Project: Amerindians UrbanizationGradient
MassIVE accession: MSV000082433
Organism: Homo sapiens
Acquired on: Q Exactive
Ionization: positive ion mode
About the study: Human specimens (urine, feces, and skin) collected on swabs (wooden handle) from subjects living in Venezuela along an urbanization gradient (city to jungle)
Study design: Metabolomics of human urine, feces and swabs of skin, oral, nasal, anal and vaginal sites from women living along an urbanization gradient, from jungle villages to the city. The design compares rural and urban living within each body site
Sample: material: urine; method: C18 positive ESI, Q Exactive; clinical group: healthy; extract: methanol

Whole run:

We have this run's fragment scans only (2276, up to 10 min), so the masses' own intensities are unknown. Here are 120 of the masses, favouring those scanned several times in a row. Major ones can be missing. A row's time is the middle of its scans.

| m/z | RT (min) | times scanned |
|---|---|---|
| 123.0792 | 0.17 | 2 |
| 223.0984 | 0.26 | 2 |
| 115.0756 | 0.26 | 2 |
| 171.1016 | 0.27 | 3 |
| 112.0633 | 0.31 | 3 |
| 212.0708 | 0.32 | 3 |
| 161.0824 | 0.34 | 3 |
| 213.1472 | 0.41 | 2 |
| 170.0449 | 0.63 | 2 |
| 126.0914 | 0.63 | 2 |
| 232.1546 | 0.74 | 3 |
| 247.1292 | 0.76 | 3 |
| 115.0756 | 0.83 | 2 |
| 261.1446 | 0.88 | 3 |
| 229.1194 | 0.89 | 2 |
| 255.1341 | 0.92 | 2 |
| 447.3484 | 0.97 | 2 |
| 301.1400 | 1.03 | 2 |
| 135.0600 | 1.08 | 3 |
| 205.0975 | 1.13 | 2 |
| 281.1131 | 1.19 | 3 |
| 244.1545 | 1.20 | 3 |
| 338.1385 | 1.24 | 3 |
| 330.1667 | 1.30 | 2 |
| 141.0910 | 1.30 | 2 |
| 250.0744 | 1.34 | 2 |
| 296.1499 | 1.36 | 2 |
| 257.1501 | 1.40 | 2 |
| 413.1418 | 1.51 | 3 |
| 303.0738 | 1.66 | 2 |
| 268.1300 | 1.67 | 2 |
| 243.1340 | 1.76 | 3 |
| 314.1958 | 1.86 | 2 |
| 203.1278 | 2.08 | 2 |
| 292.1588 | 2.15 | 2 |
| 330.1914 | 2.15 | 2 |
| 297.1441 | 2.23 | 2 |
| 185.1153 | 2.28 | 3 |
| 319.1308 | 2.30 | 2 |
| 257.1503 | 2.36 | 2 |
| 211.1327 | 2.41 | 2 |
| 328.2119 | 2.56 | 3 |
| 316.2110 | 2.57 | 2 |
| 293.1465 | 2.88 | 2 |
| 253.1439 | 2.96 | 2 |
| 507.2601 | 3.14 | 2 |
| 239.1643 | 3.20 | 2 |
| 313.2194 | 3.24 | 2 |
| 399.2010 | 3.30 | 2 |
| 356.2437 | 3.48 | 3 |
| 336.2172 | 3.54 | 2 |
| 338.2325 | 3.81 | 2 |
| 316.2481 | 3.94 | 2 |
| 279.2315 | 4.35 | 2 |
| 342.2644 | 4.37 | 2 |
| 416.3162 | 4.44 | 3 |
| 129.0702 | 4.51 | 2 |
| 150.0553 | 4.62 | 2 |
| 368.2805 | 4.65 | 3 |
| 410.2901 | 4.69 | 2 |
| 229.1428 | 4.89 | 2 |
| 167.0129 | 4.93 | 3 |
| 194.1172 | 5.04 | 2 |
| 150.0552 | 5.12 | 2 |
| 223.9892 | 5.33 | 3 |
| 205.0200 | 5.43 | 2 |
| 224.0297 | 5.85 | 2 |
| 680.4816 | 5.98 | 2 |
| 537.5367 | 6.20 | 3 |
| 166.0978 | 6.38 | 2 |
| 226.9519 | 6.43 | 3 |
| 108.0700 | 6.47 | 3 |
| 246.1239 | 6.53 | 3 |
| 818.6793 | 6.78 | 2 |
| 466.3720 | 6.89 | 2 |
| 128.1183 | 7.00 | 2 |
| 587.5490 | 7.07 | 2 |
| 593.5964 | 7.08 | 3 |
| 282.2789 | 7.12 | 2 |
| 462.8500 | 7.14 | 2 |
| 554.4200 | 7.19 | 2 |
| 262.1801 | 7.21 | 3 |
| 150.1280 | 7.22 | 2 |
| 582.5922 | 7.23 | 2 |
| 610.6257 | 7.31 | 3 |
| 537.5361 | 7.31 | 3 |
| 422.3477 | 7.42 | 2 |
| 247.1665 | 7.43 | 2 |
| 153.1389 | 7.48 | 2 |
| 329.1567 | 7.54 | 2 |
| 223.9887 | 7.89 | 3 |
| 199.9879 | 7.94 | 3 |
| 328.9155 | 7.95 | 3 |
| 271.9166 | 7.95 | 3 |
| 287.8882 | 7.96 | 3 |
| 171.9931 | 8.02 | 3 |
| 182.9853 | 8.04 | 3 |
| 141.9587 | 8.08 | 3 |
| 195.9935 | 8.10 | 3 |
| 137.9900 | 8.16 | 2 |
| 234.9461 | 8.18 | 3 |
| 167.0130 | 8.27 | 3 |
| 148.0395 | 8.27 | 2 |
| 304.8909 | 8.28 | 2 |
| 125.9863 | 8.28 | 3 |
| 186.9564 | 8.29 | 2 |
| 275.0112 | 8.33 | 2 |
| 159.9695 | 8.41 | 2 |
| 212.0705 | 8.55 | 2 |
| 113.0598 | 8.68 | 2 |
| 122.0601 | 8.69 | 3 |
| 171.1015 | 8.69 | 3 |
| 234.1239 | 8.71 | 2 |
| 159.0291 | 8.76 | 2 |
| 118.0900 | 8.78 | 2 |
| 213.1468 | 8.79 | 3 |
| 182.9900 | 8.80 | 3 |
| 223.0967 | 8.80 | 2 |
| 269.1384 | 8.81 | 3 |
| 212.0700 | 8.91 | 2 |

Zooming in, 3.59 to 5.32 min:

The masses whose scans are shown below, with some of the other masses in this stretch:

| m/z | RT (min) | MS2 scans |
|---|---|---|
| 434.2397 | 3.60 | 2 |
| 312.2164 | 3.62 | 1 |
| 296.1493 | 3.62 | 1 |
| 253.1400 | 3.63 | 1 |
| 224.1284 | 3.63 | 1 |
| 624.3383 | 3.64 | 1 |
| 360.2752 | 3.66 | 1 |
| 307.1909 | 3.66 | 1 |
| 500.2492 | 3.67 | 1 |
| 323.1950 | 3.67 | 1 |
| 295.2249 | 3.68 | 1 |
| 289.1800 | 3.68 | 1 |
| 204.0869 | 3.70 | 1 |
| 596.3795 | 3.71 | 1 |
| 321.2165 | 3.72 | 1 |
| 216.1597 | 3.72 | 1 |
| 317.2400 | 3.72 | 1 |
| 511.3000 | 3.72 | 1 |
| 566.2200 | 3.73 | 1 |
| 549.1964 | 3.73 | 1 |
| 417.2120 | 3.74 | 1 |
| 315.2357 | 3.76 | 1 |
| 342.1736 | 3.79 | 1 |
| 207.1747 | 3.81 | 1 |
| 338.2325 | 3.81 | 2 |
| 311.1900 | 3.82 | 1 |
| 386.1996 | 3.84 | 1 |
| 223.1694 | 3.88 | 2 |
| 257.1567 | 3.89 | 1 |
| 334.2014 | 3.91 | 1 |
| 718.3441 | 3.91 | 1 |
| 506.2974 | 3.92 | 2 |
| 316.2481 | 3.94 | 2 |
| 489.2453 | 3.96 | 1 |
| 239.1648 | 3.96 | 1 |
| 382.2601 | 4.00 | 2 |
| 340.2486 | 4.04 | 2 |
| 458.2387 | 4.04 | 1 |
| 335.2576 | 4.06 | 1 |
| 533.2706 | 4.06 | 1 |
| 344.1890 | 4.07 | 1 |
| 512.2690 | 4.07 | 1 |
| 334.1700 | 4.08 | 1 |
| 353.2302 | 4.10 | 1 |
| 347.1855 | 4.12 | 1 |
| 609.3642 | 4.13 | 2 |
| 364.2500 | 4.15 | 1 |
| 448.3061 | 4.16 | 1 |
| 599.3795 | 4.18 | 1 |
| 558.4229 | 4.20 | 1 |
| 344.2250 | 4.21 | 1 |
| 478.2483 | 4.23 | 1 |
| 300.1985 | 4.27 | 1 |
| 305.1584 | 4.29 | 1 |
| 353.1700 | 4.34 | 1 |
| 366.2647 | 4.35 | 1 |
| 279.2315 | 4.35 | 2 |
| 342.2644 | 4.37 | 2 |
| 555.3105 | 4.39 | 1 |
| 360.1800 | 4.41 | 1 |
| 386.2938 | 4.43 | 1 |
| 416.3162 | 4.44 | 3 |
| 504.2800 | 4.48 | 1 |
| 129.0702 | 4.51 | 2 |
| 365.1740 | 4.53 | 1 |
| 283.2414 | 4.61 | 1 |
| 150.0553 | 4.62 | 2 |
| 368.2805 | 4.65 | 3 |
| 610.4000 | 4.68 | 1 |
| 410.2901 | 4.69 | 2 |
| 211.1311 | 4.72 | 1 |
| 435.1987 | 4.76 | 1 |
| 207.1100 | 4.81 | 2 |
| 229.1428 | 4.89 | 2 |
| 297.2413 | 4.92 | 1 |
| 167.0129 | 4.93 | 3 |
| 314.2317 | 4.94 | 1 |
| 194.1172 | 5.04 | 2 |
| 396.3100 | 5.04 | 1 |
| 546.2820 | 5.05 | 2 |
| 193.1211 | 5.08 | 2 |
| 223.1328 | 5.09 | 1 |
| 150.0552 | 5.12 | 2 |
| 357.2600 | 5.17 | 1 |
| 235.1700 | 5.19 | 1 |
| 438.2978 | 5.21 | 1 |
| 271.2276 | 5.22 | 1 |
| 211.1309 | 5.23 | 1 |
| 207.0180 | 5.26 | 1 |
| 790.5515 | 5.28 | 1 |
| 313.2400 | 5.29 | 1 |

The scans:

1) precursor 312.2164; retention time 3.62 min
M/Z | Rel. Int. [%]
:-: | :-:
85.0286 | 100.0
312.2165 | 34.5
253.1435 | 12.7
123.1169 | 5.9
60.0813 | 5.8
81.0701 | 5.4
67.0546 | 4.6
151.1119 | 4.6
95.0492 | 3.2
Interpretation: Lipid: CAR 10:2 (C17H29NO4, [M+H]+).

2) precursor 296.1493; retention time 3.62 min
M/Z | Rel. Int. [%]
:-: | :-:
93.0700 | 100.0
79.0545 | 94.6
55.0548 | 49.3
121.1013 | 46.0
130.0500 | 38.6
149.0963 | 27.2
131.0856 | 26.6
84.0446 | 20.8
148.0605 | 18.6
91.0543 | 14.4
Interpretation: C15H22NO5+; most likely C15H21NO5 as [M+H]+. No structure assigned. Estimated probability 0.91. Likely class: Carboxylic acids and derivatives.

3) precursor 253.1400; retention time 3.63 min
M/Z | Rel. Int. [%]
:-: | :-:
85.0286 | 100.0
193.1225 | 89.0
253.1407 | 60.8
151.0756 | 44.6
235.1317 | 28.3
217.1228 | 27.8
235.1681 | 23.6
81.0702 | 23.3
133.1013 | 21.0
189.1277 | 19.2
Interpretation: Tentative composition C12H22NaO4+. This ion alone may not settle the call. Estimated probability 0.77.

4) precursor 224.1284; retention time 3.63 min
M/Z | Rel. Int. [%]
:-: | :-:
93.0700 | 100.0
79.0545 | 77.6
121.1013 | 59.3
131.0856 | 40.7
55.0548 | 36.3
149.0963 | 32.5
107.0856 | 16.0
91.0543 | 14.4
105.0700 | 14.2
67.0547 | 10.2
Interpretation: Ion formula C12H18NO3+; adduct and structure open. Estimated probability 1.00. Likely class: Carboxylic acids and derivatives.

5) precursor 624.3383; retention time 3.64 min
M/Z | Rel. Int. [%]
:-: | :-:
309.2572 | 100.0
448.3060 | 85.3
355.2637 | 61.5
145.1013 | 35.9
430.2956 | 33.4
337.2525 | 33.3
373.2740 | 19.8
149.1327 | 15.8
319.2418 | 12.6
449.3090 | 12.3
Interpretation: C32H50NO11+; most likely C32H49NO11 as [M+H]+. No structure assigned. Estimated probability 0.94. Likely class: Steroids and steroid derivatives.

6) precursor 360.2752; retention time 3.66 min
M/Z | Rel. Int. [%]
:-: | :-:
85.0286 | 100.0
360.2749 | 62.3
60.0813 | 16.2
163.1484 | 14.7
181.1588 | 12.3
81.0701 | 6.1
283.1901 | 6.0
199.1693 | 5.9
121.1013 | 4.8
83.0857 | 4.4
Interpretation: CAR 12:0;O, C19H37NO5, [M+H]+; acylcarnitine by its class-specific fragments.

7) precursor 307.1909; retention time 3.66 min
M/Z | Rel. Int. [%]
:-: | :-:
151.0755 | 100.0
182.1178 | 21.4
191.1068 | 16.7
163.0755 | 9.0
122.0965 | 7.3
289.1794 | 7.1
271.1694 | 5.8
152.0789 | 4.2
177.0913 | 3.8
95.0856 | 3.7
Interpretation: [M+H]+ of C18H26O4; best candidate, uncertain: 5'-Carboxy-gamma-chromanol, Cc1c(O)cc2c(c1C)OC(C)(CCCC(C)C(=O)O)CC2. Estimated probability 0.53.
Possible structures for C18H26O4 [M+H]+ (probability): 5'-Carboxy-gamma-chromanol, Cc1c(O)cc2c(c1C)OC(C)(CCCC(C)C(=O)O)CC2, p=0.53 | other, p=0.47

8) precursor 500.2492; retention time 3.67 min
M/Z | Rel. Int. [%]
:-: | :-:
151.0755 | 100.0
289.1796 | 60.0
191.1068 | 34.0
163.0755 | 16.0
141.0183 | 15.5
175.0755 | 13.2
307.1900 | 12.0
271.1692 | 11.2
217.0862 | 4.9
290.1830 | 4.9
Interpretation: C24H38NO10+; most likely C24H34O10 as [M+NH4]+. No structure assigned. Estimated probability 0.99.

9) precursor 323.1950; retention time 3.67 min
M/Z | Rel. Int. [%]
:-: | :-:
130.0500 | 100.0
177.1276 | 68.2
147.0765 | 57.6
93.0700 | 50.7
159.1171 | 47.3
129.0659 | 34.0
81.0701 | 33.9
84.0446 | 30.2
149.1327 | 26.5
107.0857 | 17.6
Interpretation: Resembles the [M+H]+ spectrum of FA 11:2 amide of glutamine (m/z 311.1965); the precursor differs by +C. Formula C17H26N2O4, [M+H]+. The link is tentative.

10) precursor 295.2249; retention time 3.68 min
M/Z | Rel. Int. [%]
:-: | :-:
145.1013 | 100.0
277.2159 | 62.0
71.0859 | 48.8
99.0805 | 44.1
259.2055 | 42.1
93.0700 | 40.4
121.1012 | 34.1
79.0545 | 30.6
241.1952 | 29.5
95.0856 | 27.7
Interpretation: Ion formula C18H31O3+; adduct and structure open. Estimated probability 1.00.

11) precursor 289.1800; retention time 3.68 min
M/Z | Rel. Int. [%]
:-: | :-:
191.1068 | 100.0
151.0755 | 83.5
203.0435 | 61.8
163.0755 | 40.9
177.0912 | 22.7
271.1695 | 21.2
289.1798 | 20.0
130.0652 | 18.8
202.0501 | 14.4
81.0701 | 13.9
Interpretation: Comes out with scan 7, and the two masses fit one molecule, C18H26O4, as [M+H]+ there and [M+H-H2O]+ here. That would make the ion C18H25O3+.

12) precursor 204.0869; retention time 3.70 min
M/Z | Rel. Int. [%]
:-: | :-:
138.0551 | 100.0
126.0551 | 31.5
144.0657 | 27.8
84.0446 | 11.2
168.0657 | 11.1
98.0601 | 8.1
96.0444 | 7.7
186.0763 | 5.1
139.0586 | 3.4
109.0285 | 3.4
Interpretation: Ion formula C8H14NO5+; adduct and structure open. Estimated probability 1.00. Likely class: Organooxygen compounds.

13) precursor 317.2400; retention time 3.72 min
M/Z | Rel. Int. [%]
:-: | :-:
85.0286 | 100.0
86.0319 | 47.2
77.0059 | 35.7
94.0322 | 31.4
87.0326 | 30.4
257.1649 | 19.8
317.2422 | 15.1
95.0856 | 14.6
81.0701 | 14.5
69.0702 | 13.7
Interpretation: Low-mass fragments fit 95.0856 C7H11+, 85.0286 C4H5O2+, 81.0701 C6H9+, 69.0702 C5H9+.

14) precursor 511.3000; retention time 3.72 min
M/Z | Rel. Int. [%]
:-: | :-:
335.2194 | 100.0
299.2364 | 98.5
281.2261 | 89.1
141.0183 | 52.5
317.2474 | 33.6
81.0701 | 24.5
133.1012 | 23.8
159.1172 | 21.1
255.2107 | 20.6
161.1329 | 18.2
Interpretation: Low-mass fragments fit 161.1329 C12H17+, 159.1172 C12H15+, 133.1012 C10H13+, 81.0701 C6H9+.

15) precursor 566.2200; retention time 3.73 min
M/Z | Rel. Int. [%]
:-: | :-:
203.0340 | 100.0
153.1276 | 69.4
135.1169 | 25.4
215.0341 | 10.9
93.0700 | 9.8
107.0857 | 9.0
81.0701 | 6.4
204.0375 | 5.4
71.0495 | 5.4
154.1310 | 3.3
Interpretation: C27H36NO12+; most likely C27H32O12 as [M+NH4]+. No structure assigned. Estimated probability 1.00. Likely class: Fatty Acyls.

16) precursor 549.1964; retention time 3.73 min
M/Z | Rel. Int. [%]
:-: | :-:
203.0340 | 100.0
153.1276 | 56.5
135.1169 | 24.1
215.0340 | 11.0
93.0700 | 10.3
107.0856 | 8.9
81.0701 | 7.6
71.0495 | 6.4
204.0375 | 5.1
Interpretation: Ion formula C27H33O12+; adduct and structure open. Estimated probability 1.00. Likely class: Fatty Acyls.

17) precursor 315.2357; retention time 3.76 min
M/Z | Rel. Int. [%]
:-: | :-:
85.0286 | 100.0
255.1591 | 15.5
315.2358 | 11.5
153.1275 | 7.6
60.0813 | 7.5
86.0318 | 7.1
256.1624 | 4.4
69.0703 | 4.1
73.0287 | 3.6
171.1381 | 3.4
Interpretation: Tentative composition C17H32NO4+. What was isolated is the M+1 isotope of that ion. Estimated probability 0.86.

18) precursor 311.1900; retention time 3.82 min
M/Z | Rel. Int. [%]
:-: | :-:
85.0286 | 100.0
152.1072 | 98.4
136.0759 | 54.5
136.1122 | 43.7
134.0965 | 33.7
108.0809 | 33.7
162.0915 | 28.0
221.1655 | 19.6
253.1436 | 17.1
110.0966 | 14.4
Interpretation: Ranked ion formulas (unconfirmed): C16H28N2O2P+ 0.08. Low-mass fragments fit 152.1072 C9H14NO+, 136.1122 C9H14N+, 136.0759 C8H10NO+, 134.0965 C9H12N+, 85.0286 C4H5O2+. Commonly read as 136.0759 (tyrosine immonium), though other structures fit.

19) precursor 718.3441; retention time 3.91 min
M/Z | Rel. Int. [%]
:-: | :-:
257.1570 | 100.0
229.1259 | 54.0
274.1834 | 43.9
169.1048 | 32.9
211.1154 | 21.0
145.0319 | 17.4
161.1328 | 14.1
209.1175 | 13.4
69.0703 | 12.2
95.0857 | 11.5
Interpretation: Ranked ion formulas (unconfirmed): C34H56NO13S+ 0.12. Low-mass fragments fit 161.1328 C12H17+, 95.0857 C7H11+, 69.0703 C5H9+.

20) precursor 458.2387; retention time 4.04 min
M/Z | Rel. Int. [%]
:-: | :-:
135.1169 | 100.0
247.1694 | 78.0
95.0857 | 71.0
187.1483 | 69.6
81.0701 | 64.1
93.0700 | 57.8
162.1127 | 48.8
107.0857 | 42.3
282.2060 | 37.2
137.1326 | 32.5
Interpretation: Tentative composition C22H36NO9+. Estimated probability 0.63.

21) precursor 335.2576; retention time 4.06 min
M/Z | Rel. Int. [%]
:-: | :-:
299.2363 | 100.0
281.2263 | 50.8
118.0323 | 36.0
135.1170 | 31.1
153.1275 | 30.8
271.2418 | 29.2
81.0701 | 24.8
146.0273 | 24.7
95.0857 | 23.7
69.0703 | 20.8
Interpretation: C21H35O3+; most likely C21H34O3 as [M+H]+. No structure assigned. Estimated probability 0.87.
Possible structures for C21H34O3 [M+H]+ (probability): CC(=O)C1CCC2C3CC(O)C4CC(O)CCC4(C)C3CCC12C, p=0.18 | 5alpha-pregnan-3alpha,11beta-diol-20-one, CC(=O)C1CCC2C3CCC4CC(O)CCC4(C)C3C(O)CC12C, p=0.09 | 3alpha,12alpha-Dihydroxy-5beta-pregnan-20-one, CC(=O)C1CCC2C3CCC4CC(O)CCC4(C)C3CC(O)C12C, p=0.08 | CC(=O)C1(O)CCC2C3CCC4CC(O)CCC4(C)C3CCC21C, p=0.07 | other, p=0.58

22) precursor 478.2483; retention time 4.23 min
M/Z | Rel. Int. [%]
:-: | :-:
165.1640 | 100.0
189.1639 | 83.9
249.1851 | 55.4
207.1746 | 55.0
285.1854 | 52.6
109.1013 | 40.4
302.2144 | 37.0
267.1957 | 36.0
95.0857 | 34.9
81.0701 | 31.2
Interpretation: Ranked ion formulas (unconfirmed): C22H40NO8S+ 0.13. Low-mass fragments fit 165.1640 C12H21+, 109.1013 C8H13+, 95.0857 C7H11+, 81.0701 C6H9+.

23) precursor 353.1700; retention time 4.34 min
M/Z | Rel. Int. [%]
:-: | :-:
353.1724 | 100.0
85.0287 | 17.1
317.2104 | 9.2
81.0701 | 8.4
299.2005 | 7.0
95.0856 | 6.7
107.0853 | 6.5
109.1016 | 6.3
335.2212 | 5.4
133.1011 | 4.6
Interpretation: Tentative composition C20H26NaO4+. Estimated probability 0.72.

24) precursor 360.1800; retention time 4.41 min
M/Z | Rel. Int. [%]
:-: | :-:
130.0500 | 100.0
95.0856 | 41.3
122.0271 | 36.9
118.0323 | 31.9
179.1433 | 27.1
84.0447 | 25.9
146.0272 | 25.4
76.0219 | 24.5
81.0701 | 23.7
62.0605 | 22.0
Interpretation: Low-mass fragments fit 130.0500 C5H8NO3+, 95.0856 C7H11+, 84.0447 C4H6NO+, 81.0701 C6H9+, 62.0605 C2H8NO+. Commonly read as 84.0447 (glutamate or glutamine fragment), though other structures fit.

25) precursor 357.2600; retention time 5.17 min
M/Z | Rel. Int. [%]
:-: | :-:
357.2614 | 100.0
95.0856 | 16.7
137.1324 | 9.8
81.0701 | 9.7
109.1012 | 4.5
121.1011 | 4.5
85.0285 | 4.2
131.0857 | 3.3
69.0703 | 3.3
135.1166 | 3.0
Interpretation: Tentatively 2-[2-[2-(2-decoxyethoxy)ethoxy]ethoxy]ethanol, CCCCCCCCCCOCCOCCOCCOCCO or a related isomer (C18H38O5, [M+Na]+). Estimated probability 0.53. Likely class: Organooxygen compounds. This ion alone may not settle the call.

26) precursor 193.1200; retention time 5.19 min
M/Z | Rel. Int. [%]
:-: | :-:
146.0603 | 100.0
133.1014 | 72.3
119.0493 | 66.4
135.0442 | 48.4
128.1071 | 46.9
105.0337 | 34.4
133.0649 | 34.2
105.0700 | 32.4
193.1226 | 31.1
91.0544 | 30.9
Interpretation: Ion formula C12H17O2+; adduct and structure open. Estimated probability 0.91.

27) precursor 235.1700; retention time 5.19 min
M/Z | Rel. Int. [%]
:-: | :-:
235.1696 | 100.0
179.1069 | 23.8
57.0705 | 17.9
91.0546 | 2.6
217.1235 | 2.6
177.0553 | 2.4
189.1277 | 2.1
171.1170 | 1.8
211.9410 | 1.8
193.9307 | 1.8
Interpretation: Tentatively 3,5-Ditert-butyl-4-hydroxybenzaldehyde, CC(C)(C)c1cc(C=O)cc(C(C)(C)C)c1O or a related isomer (C15H22O2, [M+H]+). Estimated probability 0.54.
Possible structures for C15H22O2 [M+H]+ (probability): 3,5-Ditert-butyl-4-hydroxybenzaldehyde, CC(C)(C)c1cc(C=O)cc(C(C)(C)C)c1O, p=0.41 | 3,5-Di-tert-butylsalicylaldehyde, CC(C)(C)c1cc(C=O)c(O)c(C(C)(C)C)c1, p=0.06 | other, p=0.53

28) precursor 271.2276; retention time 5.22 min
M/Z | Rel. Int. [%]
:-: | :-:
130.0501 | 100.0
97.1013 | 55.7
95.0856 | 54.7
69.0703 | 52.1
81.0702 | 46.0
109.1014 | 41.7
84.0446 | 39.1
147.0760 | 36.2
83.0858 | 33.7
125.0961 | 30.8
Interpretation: Tentative composition C16H31O3+. This scan alone may not settle the call. Estimated probability 0.89.

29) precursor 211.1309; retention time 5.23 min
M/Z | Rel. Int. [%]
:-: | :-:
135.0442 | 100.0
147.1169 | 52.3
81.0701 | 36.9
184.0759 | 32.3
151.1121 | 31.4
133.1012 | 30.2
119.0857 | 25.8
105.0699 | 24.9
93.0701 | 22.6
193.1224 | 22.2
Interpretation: Low-mass fragments fit 133.1012 C10H13+, 105.0699 C8H9+.

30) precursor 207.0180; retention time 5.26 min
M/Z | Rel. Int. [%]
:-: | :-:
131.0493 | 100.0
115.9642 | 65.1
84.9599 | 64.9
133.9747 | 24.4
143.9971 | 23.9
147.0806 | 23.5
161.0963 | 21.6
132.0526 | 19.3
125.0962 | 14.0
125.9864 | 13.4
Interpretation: Reads as calcium adduct ion (CaC6H10NO3Na+). Estimated probability 0.63.

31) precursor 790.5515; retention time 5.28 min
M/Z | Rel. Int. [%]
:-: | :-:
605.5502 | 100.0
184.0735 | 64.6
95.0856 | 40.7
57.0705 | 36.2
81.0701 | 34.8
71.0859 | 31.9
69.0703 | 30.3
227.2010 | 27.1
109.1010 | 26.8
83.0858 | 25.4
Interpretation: Low-mass fragments fit 95.0856 C7H11+, 81.0701 C6H9+, 71.0859 C5H11+, 69.0703 C5H9+, 57.0705 C4H9+.

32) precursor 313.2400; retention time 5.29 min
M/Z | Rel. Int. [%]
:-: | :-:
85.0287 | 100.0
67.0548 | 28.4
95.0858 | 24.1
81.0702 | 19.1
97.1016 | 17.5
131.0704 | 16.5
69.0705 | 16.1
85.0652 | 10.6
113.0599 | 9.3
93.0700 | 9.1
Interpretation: Low-mass fragments fit 97.1016 C7H13+, 95.0858 C7H11+, 85.0287 C4H5O2+, 81.0702 C6H9+, 67.0548 C5H7+.

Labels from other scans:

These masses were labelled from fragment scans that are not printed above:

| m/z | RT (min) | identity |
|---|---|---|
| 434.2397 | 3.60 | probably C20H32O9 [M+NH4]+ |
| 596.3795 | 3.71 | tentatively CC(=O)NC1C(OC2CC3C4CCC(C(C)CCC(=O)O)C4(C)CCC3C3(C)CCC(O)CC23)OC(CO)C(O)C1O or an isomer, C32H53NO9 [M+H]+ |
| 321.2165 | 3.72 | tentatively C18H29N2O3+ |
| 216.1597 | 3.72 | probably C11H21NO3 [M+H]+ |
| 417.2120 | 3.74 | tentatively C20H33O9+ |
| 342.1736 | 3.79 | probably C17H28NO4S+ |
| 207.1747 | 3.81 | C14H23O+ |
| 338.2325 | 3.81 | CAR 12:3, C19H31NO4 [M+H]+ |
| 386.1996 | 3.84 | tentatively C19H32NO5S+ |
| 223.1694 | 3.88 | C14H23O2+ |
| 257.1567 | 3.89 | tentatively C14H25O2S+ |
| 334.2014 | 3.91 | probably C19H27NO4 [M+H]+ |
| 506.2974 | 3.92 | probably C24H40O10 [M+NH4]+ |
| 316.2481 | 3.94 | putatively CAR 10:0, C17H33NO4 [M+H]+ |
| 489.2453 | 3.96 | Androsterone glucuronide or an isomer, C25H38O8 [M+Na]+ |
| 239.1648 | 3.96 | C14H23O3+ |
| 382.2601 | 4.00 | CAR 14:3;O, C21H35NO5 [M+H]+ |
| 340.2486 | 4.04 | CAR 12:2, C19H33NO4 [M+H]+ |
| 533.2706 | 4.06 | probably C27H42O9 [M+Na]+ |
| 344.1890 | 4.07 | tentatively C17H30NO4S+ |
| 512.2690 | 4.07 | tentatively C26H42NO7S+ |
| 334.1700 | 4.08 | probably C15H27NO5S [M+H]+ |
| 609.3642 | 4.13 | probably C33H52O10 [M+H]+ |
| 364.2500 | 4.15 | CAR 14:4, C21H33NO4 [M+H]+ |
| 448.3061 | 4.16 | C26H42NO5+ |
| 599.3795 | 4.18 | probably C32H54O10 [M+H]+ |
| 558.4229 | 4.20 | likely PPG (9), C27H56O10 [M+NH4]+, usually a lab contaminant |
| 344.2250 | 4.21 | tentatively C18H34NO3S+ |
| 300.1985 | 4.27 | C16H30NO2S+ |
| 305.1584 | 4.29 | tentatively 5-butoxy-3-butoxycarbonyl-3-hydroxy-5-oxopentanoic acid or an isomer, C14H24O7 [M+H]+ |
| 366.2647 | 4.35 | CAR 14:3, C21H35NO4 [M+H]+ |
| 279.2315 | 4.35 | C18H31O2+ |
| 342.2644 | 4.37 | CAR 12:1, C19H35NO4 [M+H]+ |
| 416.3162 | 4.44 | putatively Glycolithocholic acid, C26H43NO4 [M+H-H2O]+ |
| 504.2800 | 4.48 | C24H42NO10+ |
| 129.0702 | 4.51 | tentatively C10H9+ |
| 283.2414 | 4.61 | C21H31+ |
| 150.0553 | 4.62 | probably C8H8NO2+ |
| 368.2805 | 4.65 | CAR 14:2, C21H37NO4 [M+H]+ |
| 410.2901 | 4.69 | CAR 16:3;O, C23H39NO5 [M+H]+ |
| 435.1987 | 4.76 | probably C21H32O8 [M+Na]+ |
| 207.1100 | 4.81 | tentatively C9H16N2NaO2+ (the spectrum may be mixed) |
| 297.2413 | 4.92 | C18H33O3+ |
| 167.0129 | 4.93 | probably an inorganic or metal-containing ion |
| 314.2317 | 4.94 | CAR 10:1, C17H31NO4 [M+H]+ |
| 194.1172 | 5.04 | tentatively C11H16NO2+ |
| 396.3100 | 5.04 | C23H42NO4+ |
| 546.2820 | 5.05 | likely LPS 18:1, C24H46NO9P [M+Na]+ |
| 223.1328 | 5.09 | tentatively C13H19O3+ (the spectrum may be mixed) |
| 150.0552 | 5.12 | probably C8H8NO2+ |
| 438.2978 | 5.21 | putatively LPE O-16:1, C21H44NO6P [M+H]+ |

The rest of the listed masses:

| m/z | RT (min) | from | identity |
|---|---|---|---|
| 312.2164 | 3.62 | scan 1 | CAR 10:2, C17H29NO4 [M+H]+ |
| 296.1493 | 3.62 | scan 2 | probably C15H21NO5 [M+H]+ |
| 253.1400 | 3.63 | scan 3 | tentatively C12H22NaO4+ |
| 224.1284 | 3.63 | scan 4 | C12H18NO3+ |
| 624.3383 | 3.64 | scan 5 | probably C32H49NO11 [M+H]+ |
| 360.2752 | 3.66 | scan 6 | CAR 12:0;O, C19H37NO5 [M+H]+ |
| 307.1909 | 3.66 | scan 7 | tentatively 5'-Carboxy-gamma-chromanol, C18H26O4 [M+H]+ |
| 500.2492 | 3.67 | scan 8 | probably C24H34O10 [M+NH4]+ |
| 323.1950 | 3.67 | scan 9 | probably C17H26N2O4 [M+H]+ |
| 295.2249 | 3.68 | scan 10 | C18H31O3+ |
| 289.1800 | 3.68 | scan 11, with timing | probably [M+H-H2O]+ of the molecule that gives 307.1909 (tentatively 5'-Carboxy-gamma-chromanol) |
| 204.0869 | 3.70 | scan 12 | C8H14NO5+ |
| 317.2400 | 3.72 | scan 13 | unknown |
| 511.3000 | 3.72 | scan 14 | unknown |
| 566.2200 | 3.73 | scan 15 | probably C27H32O12 [M+NH4]+ |
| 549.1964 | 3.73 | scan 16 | C27H33O12+ |
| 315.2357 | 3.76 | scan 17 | perhaps an isotope peak of C17H32NO4+ |
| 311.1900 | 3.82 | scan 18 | unknown |
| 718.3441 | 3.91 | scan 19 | unknown |
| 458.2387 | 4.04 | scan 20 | tentatively C22H36NO9+ |
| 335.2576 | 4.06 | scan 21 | probably C21H34O3 [M+H]+ |
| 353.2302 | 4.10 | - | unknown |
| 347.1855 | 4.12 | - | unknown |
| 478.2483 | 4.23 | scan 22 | unknown |
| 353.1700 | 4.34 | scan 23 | tentatively C20H26NaO4+ |
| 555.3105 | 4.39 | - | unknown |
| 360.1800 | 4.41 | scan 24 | unknown |
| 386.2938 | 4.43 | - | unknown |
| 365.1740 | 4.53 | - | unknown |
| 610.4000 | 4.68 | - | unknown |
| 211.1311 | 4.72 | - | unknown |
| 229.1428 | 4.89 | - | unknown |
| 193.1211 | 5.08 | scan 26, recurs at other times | C12H17O2+ (perhaps background, or a peak's tail) |
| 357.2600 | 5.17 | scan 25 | tentatively 2-[2-[2-(2-decoxyethoxy)ethoxy]ethoxy]ethanol or an isomer, C18H38O5 [M+Na]+, usually a lab contaminant |
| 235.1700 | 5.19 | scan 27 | tentatively 3,5-Ditert-butyl-4-hydroxybenzaldehyde or an isomer, C15H22O2 [M+H]+, usually a lab contaminant |
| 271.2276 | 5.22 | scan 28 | tentatively C16H31O3+ |
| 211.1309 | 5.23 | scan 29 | unknown |
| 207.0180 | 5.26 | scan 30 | probably a calcium adduct ion |
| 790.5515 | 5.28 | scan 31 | unknown |
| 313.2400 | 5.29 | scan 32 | unknown |

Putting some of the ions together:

- At 3.66 min, 2 masses probably come from one molecule, tentatively 5'-Carboxy-gamma-chromanol (C18H26O4): 307.1909 [M+H]+ and 289.1800 [M+H-H2O]+.